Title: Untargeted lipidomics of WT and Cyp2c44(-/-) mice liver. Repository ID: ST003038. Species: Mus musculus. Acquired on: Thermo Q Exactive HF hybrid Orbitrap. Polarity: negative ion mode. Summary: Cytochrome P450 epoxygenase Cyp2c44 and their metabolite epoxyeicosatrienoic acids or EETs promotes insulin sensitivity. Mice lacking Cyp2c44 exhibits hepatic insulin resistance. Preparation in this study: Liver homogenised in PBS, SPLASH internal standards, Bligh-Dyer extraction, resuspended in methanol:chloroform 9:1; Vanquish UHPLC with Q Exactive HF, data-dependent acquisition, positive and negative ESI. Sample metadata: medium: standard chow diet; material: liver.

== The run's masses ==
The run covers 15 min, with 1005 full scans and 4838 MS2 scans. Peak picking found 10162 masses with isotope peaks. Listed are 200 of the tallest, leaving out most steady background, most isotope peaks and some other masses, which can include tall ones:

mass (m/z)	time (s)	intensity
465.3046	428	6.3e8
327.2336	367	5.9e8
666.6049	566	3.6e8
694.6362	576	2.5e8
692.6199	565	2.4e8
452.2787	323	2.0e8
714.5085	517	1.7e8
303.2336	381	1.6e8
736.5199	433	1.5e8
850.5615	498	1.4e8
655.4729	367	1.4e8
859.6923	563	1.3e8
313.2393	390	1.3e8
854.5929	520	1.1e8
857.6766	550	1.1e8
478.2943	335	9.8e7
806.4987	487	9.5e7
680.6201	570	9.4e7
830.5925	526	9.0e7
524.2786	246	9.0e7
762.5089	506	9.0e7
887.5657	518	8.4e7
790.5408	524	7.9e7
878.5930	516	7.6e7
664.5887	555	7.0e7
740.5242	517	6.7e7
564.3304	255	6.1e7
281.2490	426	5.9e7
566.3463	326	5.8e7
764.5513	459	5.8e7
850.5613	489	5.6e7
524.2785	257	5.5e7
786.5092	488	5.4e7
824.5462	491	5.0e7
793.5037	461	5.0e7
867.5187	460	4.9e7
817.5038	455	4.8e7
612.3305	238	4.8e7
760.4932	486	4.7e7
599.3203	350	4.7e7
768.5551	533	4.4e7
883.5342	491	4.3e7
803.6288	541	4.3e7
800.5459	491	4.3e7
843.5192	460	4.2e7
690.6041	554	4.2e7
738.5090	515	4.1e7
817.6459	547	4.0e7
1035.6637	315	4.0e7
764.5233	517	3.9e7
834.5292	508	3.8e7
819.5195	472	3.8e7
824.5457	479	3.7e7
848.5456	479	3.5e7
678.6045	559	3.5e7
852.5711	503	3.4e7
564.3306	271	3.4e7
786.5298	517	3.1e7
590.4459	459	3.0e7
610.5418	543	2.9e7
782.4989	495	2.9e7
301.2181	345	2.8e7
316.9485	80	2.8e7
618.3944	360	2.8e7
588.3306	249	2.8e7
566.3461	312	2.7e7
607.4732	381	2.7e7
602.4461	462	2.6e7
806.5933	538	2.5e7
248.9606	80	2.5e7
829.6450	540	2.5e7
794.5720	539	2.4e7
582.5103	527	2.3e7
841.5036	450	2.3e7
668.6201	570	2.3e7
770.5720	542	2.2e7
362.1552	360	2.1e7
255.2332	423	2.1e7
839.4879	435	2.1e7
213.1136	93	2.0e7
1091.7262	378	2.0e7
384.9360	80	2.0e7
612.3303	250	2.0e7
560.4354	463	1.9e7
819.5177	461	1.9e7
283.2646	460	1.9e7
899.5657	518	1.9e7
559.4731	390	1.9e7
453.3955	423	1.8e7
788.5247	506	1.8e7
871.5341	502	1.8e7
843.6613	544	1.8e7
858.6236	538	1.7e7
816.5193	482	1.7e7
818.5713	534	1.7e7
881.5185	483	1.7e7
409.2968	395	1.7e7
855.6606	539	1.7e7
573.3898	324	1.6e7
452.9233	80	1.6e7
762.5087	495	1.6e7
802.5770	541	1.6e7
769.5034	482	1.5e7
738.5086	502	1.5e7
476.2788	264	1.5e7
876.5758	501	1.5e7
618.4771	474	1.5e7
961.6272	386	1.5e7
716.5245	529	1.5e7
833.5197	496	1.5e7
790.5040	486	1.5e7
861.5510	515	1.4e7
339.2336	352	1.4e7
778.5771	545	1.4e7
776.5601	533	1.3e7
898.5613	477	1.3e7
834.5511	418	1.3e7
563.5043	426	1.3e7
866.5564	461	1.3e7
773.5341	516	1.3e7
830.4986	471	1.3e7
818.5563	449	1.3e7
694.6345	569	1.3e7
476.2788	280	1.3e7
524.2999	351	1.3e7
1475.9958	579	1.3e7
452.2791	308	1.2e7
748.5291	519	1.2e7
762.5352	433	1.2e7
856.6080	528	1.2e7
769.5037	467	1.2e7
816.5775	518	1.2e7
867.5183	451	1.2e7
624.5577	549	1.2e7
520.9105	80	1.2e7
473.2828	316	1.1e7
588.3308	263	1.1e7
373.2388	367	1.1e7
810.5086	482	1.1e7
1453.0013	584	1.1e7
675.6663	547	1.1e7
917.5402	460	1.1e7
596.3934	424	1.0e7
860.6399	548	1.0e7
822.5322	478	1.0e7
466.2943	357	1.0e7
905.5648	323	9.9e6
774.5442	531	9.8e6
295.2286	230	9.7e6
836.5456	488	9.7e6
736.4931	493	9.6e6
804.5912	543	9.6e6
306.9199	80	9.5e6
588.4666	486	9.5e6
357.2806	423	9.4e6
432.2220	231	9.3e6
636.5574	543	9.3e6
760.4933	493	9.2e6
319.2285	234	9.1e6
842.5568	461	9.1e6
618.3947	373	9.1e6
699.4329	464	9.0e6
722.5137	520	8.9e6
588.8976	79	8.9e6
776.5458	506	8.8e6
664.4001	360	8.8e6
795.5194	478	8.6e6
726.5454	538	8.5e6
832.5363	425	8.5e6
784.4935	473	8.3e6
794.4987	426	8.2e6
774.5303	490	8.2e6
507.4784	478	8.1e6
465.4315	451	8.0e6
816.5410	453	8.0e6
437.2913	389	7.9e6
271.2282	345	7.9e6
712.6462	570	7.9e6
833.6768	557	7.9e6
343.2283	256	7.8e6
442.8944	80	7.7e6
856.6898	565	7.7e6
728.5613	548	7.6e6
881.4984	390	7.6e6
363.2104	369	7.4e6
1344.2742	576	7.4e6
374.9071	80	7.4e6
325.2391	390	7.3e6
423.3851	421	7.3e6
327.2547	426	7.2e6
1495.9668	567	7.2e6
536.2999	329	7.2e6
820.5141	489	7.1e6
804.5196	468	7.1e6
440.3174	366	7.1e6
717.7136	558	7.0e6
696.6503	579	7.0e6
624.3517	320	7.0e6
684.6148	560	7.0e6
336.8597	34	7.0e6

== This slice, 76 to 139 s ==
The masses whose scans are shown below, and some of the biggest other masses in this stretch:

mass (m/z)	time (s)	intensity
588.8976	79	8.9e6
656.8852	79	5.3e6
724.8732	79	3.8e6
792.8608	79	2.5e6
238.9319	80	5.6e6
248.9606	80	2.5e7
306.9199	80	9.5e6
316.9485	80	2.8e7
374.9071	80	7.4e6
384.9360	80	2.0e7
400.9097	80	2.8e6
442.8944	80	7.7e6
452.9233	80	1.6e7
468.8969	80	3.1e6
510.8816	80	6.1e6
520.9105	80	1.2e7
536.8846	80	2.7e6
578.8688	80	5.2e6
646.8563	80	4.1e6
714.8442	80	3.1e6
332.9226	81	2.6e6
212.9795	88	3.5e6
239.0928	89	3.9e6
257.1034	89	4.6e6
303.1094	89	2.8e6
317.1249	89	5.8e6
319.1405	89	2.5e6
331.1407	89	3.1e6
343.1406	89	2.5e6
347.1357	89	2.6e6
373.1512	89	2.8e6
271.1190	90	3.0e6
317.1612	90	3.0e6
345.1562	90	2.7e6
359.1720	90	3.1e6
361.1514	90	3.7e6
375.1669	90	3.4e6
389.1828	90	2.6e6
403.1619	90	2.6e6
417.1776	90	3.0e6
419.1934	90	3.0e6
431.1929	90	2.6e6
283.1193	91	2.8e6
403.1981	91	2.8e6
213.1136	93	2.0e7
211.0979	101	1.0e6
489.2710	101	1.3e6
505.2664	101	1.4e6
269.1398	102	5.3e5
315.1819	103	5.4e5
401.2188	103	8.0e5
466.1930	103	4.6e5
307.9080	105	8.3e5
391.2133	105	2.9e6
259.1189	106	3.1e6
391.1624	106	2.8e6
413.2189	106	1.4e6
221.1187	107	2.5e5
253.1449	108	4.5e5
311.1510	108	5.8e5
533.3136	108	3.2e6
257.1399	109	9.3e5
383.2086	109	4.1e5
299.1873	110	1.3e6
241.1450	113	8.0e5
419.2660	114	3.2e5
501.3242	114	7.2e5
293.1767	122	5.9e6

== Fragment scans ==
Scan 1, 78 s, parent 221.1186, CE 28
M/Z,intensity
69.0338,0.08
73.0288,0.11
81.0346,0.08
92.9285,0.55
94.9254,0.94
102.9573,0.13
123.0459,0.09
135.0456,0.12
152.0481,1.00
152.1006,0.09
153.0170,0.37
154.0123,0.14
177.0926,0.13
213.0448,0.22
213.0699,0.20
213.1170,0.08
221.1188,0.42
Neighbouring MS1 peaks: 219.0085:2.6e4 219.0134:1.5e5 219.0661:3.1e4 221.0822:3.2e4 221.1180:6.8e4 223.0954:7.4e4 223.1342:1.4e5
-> The ion is C13H17O3-. Some main peaks are unassigned, so the spectrum may be mixed.

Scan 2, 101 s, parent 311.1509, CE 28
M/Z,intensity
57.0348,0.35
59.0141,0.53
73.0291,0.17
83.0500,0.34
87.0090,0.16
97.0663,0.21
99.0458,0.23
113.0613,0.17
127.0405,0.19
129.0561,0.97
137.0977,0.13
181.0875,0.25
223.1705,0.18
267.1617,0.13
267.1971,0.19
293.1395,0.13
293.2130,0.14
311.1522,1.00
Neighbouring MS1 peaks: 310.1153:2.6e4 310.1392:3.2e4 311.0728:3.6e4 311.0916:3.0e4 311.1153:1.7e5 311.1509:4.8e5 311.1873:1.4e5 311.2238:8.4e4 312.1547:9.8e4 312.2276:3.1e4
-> The ion is C16H23O6-.
Peak assignments:
- m/z 311.1522 precursor
- m/z 293.1395 C16H21O5- loss of H2O
- m/z 223.1705 C14H23O2- loss of C2O4
- m/z 181.0875 C10H13O3-
- m/z 137.0977 C9H13O-
- m/z 129.0561 C6H9O3-
- m/z 127.0405 C6H7O3-
- m/z 113.0613 C6H9O2-
- m/z 99.0458 C5H7O2-
- m/z 97.0663 C6H9O-
- m/z 87.0090 C3H3O3-
- m/z 83.0500 C5H7O-
- m/z 73.0291 C3H5O2-
- m/z 59.0141 C2H3O2-
- m/z 57.0348 C3H5O-

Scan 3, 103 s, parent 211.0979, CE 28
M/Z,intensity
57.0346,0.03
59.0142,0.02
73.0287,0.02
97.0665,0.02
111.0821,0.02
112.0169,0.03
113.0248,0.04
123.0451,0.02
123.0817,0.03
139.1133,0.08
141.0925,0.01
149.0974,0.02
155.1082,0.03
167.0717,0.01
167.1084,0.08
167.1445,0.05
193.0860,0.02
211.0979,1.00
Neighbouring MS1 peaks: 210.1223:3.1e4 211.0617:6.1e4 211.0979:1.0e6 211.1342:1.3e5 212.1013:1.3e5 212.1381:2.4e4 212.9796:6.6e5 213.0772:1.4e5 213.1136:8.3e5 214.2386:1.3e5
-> The ion is C11H15O4-.
Peak assignments:
- m/z 211.0979 precursor
- m/z 167.1084 C10H15O2- loss of CO2
- m/z 167.0717 C9H11O3- loss of C2H4O
- m/z 155.1082 C9H15O2- loss of C2O2
- m/z 149.0974 C10H13O- loss of CH2O3
- m/z 141.0925 C8H13O2- loss of C3H2O2
- m/z 139.1133 C9H15O- loss of C2O3
- m/z 123.0817 C8H11O- loss of C3H4O3
- m/z 123.0451 C7H7O2- loss of C4H8O2
- m/z 113.0248 C5H5O3- loss of C6H10O
- m/z 112.0169 C5H4O3-•
- m/z 111.0821 C7H11O-
- m/z 97.0665 C6H9O-
- m/z 73.0287 C3H5O2-
- m/z 59.0142 C2H3O2-
- m/z 57.0346 C3H5O-

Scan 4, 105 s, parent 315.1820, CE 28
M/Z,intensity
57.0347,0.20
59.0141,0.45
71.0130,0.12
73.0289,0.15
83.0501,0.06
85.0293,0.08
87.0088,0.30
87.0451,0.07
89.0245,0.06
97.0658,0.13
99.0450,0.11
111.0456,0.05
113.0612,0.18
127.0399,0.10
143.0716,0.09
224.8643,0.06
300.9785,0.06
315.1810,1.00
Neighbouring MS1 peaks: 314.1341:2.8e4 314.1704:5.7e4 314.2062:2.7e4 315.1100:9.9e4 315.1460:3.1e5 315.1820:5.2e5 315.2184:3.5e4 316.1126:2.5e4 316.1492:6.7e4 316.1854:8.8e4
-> The ion is C16H27O6-.
Peak assignments:
- m/z 315.1810 precursor
- m/z 143.0716 C7H11O3-
- m/z 127.0399 C6H7O3-
- m/z 113.0612 C6H9O2-
- m/z 111.0456 C6H7O2-
- m/z 99.0450 C5H7O2-
- m/z 97.0658 C6H9O-
- m/z 89.0245 C3H5O3-
- m/z 87.0451 C4H7O2-
- m/z 87.0088 C3H3O3-
- m/z 85.0293 C4H5O2-
- m/z 83.0501 C5H7O-
- m/z 73.0289 C3H5O2-
- m/z 59.0141 C2H3O2-
- m/z 57.0347 C3H5O-

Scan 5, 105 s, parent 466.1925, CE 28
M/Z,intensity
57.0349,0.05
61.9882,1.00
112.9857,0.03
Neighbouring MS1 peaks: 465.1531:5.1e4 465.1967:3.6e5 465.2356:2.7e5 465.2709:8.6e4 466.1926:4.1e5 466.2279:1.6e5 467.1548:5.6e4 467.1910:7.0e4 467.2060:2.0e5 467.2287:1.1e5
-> Unassigned.

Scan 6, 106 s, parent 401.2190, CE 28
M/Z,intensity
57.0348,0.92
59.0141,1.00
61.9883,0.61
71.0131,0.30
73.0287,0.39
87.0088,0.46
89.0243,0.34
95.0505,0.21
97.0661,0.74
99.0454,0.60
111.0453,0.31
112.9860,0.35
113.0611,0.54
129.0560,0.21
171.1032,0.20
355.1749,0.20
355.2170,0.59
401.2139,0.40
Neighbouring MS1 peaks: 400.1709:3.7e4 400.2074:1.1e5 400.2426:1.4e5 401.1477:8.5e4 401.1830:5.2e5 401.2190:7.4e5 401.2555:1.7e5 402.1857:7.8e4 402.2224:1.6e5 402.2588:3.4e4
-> The ion is C20H33O8-.
Peak assignments:
- m/z 401.2139 precursor
- m/z 171.1032 C9H15O3-
- m/z 129.0560 C6H9O3-
- m/z 113.0611 C6H9O2-
- m/z 111.0453 C6H7O2-
- m/z 99.0454 C5H7O2-
- m/z 97.0661 C6H9O-
- m/z 95.0505 C6H7O-
- m/z 89.0243 C3H5O3-
- m/z 87.0088 C3H3O3-
- m/z 73.0287 C3H5O2-
- m/z 71.0131 C3H3O2-
- m/z 59.0141 C2H3O2-
- m/z 57.0348 C3H5O-

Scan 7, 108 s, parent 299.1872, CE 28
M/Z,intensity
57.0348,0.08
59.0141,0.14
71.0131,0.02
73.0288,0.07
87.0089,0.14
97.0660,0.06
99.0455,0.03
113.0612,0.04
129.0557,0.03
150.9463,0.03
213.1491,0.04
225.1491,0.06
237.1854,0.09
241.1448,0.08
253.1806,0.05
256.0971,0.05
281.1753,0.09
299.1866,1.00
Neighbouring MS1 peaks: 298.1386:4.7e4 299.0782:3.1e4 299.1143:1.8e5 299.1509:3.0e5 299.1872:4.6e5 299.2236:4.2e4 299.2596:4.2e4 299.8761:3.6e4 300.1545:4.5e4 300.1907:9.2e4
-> Best ion formula, uncertain: C16H27O5-. The spectrum may be mixed.
Peak assignments:
- m/z 299.1866 precursor
- m/z 281.1753 C16H25O4- loss of H2O
- m/z 253.1806 C15H25O3- loss of CH2O2
- m/z 241.1448 C13H21O4- loss of C3H6O
- m/z 237.1854 C15H25O2- loss of CH2O3
- m/z 225.1491 C13H21O3- loss of C3H6O2
- m/z 213.1491 C12H21O3- loss of C4H6O2
- m/z 129.0557 C6H9O3-
- m/z 113.0612 C6H9O2-
- m/z 99.0455 C5H7O2-
- m/z 97.0660 C6H9O-
- m/z 87.0089 C3H3O3-
- m/z 73.0288 C3H5O2-
- m/z 71.0131 C3H3O2-
- m/z 59.0141 C2H3O2-
- m/z 57.0348 C3H5O-

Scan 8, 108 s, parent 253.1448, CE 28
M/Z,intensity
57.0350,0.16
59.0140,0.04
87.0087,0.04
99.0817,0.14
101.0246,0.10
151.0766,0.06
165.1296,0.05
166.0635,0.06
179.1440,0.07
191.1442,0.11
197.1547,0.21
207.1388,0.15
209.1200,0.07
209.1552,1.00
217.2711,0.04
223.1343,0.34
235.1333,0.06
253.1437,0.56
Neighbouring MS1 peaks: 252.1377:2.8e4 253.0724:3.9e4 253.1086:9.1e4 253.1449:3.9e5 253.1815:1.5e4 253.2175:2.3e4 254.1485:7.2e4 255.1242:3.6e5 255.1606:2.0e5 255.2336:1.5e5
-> The ion is C14H21O4-.
Peak assignments:
- m/z 253.1437 precursor
- m/z 223.1343 C13H19O3- loss of CH2O
- m/z 209.1552 C13H21O2- loss of CO2
- m/z 207.1388 C13H19O2- loss of CH2O2
- m/z 197.1547 C12H21O2- loss of C2O2
- m/z 191.1442 C13H19O- loss of CH2O3
- m/z 179.1440 C12H19O- loss of C2H2O3
- m/z 165.1296 C11H17O- loss of C3H4O3
- m/z 151.0766 C9H11O2-
- m/z 101.0246 C4H5O3-
- m/z 99.0817 C6H11O-
- m/z 87.0087 C3H3O3-
- m/z 59.0140 C2H3O2-
- m/z 57.0350 C3H5O-

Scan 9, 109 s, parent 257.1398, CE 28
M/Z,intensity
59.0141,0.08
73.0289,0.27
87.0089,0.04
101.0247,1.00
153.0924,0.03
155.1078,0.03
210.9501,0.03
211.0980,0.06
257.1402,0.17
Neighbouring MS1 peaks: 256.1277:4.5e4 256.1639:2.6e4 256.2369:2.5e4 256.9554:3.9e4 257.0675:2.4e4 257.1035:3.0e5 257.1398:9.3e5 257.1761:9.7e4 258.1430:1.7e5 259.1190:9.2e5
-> Ion C13H21O5-, likely [M-H]- of C13H22O5; structure open.
Peak assignments:
- m/z 257.1402 precursor
- m/z 211.0980 C11H15O4- loss of C2H6O
- m/z 101.0247 C4H5O3-
- m/z 87.0089 C3H3O3-
- m/z 73.0289 C3H5O2-
- m/z 59.0141 C2H3O2-

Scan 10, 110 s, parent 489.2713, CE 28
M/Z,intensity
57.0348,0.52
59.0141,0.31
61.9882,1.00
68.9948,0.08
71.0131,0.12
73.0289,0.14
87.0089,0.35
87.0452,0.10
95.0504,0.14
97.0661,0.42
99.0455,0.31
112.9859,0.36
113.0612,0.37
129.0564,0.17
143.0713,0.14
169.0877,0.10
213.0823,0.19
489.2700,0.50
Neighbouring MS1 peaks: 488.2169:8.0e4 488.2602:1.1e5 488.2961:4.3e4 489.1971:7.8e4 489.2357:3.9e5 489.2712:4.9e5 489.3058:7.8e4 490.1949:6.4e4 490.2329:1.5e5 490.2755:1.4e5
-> Best ion formula, uncertain: C24H41O10-. The spectrum may be mixed.
Peak assignments:
- m/z 489.2700 precursor
- m/z 169.0877 C9H13O3-
- m/z 143.0713 C7H11O3-
- m/z 129.0564 C6H9O3-
- m/z 113.0612 C6H9O2-
- m/z 99.0455 C5H7O2-
- m/z 97.0661 C6H9O-
- m/z 95.0504 C6H7O-
- m/z 87.0452 C4H7O2-
- m/z 87.0089 C3H3O3-
- m/z 73.0289 C3H5O2-
- m/z 71.0131 C3H3O2-
- m/z 59.0141 C2H3O2-
- m/z 57.0348 C3H5O-

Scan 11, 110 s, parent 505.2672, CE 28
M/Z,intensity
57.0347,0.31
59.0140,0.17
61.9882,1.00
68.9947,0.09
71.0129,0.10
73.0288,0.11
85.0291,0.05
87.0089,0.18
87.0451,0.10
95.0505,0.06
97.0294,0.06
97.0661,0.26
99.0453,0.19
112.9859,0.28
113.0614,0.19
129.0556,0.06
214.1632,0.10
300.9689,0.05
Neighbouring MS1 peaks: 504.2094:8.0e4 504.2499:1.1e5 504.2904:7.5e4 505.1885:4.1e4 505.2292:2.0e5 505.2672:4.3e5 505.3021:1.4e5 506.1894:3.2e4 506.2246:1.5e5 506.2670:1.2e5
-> Ranked ion formulas (unconfirmed): C25H37N4O7-, score 0.12. Low-mass fragments fit 113.0614 C6H9O2-, 99.0453 C5H7O2-, 97.0661 C6H9O-, 97.0294 C5H5O2-, 95.0505 C6H7O-, 87.0451 C4H7O2-, 87.0089 C3H3O3-, 85.0291 C4H5O2-, 59.0140 C2H3O2-, 57.0347 C3H5O-.

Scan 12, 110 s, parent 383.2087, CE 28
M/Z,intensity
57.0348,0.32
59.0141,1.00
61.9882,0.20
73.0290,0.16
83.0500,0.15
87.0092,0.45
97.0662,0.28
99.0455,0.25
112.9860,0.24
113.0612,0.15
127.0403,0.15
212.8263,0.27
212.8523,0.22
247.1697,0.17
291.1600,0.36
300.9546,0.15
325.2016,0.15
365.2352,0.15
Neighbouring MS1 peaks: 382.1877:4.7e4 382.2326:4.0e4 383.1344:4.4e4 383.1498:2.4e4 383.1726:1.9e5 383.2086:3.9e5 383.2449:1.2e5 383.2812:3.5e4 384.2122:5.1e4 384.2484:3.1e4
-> Best ion formula, uncertain: C20H31O7-. The spectrum may be mixed.
Peak assignments:
- m/z 325.2016 C18H29O5- loss of C2H2O2
- m/z 291.1600 C17H23O4- loss of C3H8O3
- m/z 127.0403 C6H7O3-
- m/z 113.0612 C6H9O2-
- m/z 99.0455 C5H7O2-
- m/z 97.0662 C6H9O-
- m/z 87.0092 C3H3O3-
- m/z 83.0500 C5H7O-
- m/z 73.0290 C3H5O2-
- m/z 59.0141 C2H3O2-
- m/z 57.0348 C3H5O-

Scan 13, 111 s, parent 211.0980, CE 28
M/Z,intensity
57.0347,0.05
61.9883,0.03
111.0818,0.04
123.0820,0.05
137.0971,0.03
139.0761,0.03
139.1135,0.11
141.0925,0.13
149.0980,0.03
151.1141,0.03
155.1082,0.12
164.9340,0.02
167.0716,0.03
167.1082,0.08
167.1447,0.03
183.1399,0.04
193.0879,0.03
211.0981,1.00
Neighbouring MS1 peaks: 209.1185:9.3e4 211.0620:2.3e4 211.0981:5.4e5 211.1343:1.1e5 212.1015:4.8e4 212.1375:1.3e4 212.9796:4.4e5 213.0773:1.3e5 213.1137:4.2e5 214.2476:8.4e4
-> The ion is C11H15O4-.
Peak assignments:
- m/z 211.0981 precursor
- m/z 193.0879 C11H13O3- loss of H2O
- m/z 167.1082 C10H15O2- loss of CO2
- m/z 167.0716 C9H11O3- loss of C2H4O
- m/z 155.1082 C9H15O2- loss of C2O2
- m/z 149.0980 C10H13O- loss of CH2O3
- m/z 141.0925 C8H13O2- loss of C3H2O2
- m/z 139.1135 C9H15O- loss of C2O3
- m/z 139.0761 C8H11O2- loss of C3H4O2
- m/z 137.0971 C9H13O- loss of C2H2O3
- m/z 123.0820 C8H11O- loss of C3H4O3
- m/z 111.0818 C7H11O-
- m/z 57.0347 C3H5O-

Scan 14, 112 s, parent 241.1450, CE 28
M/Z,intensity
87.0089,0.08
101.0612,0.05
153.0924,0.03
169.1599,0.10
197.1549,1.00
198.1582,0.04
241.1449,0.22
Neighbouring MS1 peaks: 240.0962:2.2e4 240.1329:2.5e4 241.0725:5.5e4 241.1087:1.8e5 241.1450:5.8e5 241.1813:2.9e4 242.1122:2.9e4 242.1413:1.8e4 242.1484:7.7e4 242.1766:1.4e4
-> Ion C13H21O4-, likely [M-H]- of C13H22O4; structure open.
Peak assignments:
- m/z 241.1449 precursor
- m/z 197.1549 C12H21O2- loss of CO2
- m/z 169.1599 C11H21O- loss of C2O3
- m/z 101.0612 C5H9O2-
- m/z 87.0089 C3H3O3-

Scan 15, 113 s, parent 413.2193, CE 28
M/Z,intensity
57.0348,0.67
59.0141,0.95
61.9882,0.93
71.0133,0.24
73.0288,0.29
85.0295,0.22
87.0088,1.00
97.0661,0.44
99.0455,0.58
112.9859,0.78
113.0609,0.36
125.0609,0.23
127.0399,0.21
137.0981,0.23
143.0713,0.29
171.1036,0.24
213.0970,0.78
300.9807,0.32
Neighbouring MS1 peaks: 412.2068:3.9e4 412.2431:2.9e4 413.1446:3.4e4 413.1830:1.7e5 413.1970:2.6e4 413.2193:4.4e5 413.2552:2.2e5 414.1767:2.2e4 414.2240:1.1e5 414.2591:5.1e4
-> Best ion formula, uncertain: C21H33O8-. The spectrum may be mixed.
Peak assignments:
- m/z 171.1036 C9H15O3-
- m/z 143.0713 C7H11O3-
- m/z 137.0981 C9H13O-
- m/z 127.0399 C6H7O3-
- m/z 125.0609 C7H9O2-
- m/z 113.0609 C6H9O2-
- m/z 99.0455 C5H7O2-
- m/z 97.0661 C6H9O-
- m/z 87.0088 C3H3O3-
- m/z 85.0295 C4H5O2-
- m/z 73.0288 C3H5O2-
- m/z 71.0133 C3H3O2-
- m/z 59.0141 C2H3O2-
- m/z 57.0348 C3H5O-

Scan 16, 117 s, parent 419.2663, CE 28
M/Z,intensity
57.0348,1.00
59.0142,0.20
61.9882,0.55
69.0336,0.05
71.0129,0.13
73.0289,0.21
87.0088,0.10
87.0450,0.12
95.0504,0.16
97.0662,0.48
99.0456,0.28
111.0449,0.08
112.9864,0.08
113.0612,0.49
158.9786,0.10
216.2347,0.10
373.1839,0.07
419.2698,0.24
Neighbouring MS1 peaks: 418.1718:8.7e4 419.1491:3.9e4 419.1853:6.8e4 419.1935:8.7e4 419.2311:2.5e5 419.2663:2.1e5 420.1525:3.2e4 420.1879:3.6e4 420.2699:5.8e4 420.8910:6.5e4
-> Ranked ion formulas (unconfirmed): C22H35N4O4-, score 0.28. Low-mass fragments fit 113.0612 C6H9O2-, 99.0456 C5H7O2-, 97.0662 C6H9O-, 95.0504 C6H7O-, 87.0450 C4H7O2-, 87.0088 C3H3O3-, 59.0142 C2H3O2-, 57.0348 C3H5O-. The spectrum may be mixed.

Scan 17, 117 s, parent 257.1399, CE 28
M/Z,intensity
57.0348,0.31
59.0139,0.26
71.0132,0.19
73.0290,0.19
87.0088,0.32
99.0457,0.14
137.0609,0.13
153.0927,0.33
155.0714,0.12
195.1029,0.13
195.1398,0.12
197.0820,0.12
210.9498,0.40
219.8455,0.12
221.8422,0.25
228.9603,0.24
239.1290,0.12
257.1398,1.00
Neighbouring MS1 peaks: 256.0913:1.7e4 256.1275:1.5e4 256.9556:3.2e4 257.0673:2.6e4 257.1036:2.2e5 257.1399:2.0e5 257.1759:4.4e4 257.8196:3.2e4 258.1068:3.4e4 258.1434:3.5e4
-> Best ion formula, uncertain: C13H21O5-. The spectrum may be mixed.
Peak assignments:
- m/z 257.1398 precursor
- m/z 239.1290 C13H19O4- loss of H2O
- m/z 197.0820 C10H13O4- loss of C3H8O
- m/z 195.1398 C12H19O2- loss of CH2O3
- m/z 195.1029 C11H15O3- loss of C2H6O2
- m/z 155.0714 C8H11O3-
- m/z 153.0927 C9H13O2-
- m/z 137.0609 C8H9O2-
- m/z 99.0457 C5H7O2-
- m/z 87.0088 C3H3O3-
- m/z 73.0290 C3H5O2-
- m/z 71.0132 C3H3O2-
- m/z 59.0139 C2H3O2-
- m/z 57.0348 C3H5O-

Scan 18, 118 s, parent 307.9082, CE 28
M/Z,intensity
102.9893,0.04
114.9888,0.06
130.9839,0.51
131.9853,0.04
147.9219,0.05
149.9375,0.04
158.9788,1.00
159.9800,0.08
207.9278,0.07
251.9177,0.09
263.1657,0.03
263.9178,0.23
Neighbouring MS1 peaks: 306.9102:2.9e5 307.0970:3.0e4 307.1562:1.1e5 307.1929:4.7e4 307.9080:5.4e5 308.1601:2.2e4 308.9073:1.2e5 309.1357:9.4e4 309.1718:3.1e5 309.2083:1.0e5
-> Reads as inorganic or metal-containing ion.

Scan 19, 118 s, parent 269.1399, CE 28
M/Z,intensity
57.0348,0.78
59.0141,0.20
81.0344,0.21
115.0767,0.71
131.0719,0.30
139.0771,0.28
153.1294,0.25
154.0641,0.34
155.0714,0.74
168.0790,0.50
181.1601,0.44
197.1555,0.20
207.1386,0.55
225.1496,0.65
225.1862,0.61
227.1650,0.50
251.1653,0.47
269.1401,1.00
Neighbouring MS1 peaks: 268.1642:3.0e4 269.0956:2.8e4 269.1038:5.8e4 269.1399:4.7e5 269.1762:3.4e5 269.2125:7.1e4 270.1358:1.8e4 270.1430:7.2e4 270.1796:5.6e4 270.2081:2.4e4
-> Best ion formula, uncertain: C14H21O5-. This scan alone may not settle the call. The spectrum may be mixed.
Peak assignments:
- m/z 269.1401 precursor
- m/z 225.1496 C13H21O3- loss of CO2
- m/z 207.1386 C13H19O2- loss of CH2O3
- m/z 197.1555 C12H21O2- loss of C2O3
- m/z 181.1601 C12H21O- loss of C2O4
- m/z 168.0790 C9H12O3-•
- m/z 155.0714 C8H11O3-
- m/z 154.0641 C8H10O3-•
- m/z 153.1294 C10H17O-
- m/z 139.0771 C8H11O2-
- m/z 131.0719 C6H11O3-
- m/z 115.0767 C6H11O2-
- m/z 81.0344 C5H5O-
- m/z 59.0141 C2H3O2-
- m/z 57.0348 C3H5O-

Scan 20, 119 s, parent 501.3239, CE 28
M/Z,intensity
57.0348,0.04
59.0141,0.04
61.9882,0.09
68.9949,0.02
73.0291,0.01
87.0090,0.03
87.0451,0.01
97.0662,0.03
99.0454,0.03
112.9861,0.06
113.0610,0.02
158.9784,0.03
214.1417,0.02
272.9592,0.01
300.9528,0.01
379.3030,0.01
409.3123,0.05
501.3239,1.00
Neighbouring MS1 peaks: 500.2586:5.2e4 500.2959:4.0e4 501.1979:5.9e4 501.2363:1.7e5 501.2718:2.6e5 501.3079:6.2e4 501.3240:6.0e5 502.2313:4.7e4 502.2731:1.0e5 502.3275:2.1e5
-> Best ion formula, uncertain: C30H45O6-. This scan alone may not settle the call.
Peak assignments:
- m/z 501.3239 precursor
- m/z 409.3123 C28H41O2- loss of C2H4O4
- m/z 113.0610 C6H9O2-
- m/z 99.0454 C5H7O2-
- m/z 97.0662 C6H9O-
- m/z 87.0451 C4H7O2-
- m/z 87.0090 C3H3O3-
- m/z 73.0291 C3H5O2-
- m/z 59.0141 C2H3O2-
- m/z 57.0348 C3H5O-

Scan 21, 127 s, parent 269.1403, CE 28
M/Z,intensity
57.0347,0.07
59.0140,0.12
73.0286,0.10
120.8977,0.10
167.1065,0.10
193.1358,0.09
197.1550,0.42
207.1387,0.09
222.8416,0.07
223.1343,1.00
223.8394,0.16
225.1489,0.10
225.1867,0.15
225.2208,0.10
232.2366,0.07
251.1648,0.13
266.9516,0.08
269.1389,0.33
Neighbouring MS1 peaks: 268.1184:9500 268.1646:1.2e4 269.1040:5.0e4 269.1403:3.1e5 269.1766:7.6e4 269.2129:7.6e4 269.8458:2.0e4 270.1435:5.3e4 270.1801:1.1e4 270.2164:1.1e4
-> The ion is C14H21O5-. Another ion of the same compound would help confirm this.
Peak assignments:
- m/z 269.1389 precursor
- m/z 223.1343 C13H19O3- loss of CH2O2
- m/z 207.1387 C13H19O2- loss of CH2O3
- m/z 197.1550 C12H21O2- loss of C2O3
- m/z 73.0286 C3H5O2-
- m/z 59.0140 C2H3O2-
- m/z 57.0347 C3H5O-

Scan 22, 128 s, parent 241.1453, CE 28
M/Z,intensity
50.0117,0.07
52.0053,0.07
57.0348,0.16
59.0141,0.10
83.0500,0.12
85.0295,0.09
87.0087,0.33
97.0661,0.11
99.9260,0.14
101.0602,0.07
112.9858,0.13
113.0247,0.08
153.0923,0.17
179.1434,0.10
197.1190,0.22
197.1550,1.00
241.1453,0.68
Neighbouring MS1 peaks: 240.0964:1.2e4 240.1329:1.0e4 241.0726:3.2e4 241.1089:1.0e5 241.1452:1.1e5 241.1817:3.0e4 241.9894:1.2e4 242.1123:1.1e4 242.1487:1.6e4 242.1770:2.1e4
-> The ion is C13H21O4-.
Peak assignments:
- m/z 241.1453 precursor
- m/z 197.1550 C12H21O2- loss of CO2
- m/z 197.1190 C11H17O3- loss of C2H4O
- m/z 179.1434 C12H19O- loss of CH2O3
- m/z 153.0923 C9H13O2- loss of C4H8O2
- m/z 113.0247 C5H5O3-
- m/z 101.0602 C5H9O2-
- m/z 97.0661 C6H9O-
- m/z 87.0087 C3H3O3-
- m/z 85.0295 C4H5O2-
- m/z 83.0500 C5H7O-
- m/z 59.0141 C2H3O2-
- m/z 57.0348 C3H5O-

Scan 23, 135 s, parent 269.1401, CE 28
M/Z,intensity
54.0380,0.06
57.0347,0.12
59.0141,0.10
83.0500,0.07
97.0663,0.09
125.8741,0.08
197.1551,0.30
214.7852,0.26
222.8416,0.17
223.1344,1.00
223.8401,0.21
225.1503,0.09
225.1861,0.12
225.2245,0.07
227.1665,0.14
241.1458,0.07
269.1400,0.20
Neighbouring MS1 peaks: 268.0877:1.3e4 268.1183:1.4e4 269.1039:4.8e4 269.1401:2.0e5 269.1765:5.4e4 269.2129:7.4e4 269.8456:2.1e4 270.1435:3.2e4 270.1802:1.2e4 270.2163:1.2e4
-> The ion is C14H21O5-. Another ion of the same compound would help confirm this.
Peak assignments:
- m/z 269.1400 precursor
- m/z 241.1458 C13H21O4- loss of CO
- m/z 225.1503 C13H21O3- loss of CO2
- m/z 223.1344 C13H19O3- loss of CH2O2
- m/z 197.1551 C12H21O2- loss of C2O3
- m/z 97.0663 C6H9O-
- m/z 83.0500 C5H7O-
- m/z 59.0141 C2H3O2-
- m/z 57.0347 C3H5O-

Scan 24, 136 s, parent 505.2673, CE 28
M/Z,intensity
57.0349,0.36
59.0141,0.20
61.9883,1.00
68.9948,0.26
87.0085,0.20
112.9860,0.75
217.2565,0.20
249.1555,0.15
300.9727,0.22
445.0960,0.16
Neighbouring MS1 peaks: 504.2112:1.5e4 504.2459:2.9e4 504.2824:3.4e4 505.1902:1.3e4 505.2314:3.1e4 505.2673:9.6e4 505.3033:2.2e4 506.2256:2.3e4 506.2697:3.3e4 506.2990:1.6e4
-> Low-mass fragments fit 87.0085 C3H3O3-, 59.0141 C2H3O2-, 57.0349 C3H5O-.

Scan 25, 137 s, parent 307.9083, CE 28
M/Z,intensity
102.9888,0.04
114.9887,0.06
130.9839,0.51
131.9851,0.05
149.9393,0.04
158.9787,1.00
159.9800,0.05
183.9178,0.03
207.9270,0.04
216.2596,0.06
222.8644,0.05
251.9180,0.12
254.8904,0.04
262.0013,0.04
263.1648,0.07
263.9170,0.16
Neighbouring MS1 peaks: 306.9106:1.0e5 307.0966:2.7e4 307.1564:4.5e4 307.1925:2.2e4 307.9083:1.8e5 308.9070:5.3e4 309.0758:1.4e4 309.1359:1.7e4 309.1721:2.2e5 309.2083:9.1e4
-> Reads as inorganic or metal-containing ion.

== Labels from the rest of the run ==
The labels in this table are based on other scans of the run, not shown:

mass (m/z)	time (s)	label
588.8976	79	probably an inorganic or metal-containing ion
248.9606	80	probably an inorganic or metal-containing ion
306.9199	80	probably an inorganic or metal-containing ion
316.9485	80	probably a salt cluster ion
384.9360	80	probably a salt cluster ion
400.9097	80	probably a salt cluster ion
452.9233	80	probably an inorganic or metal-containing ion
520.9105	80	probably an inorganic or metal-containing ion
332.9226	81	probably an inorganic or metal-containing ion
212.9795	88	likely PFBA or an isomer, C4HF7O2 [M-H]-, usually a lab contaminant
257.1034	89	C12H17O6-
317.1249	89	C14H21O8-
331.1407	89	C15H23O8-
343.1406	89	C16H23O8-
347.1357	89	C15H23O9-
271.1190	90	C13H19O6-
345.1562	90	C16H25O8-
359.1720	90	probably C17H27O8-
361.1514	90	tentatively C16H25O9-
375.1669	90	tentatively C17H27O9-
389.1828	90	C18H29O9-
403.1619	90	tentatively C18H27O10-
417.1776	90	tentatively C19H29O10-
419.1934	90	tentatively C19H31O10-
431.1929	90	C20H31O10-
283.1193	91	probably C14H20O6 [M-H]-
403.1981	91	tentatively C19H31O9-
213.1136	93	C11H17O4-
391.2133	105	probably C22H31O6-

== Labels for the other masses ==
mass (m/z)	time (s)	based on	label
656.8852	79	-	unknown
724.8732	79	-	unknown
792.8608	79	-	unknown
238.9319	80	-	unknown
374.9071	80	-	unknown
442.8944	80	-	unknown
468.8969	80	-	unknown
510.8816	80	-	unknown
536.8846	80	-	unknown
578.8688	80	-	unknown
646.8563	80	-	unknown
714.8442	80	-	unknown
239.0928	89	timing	probably [M-H-H2O]- of the molecule that gives 257.1034 (C12H18O6)
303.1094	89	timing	probably [M+HCOO]- of the molecule that gives 257.1034 (C12H18O6)
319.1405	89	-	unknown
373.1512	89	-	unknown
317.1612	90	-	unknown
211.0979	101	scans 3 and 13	C11H15O4-
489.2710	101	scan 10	tentatively C24H41O10- (the spectrum may be mixed)
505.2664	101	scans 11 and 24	unknown
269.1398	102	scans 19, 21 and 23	tentatively C14H21O5- (the spectrum may be mixed)
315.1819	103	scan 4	C16H27O6-
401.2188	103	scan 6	C20H33O8-
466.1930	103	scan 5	unknown
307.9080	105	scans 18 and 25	probably an inorganic or metal-containing ion
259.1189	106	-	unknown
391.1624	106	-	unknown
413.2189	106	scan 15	tentatively C21H33O8- (the spectrum may be mixed)
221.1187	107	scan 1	probably C13H17O3- (the spectrum may be mixed)
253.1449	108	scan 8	C14H21O4-
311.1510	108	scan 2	C16H23O6-
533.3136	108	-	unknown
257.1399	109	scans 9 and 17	probably C13H22O5 [M-H]-
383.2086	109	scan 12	tentatively C20H31O7- (the spectrum may be mixed)
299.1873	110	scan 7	tentatively C16H27O5- (the spectrum may be mixed)
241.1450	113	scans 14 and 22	probably C13H22O4 [M-H]-
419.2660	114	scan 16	unknown
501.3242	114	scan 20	tentatively C30H45O6-
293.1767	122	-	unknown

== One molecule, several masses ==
- At 89 s, 3 masses probably come from one molecule, C12H18O6: 257.1034 [M-H]-, 303.1094 [M+HCOO]- and 239.0928 [M-H-H2O]-.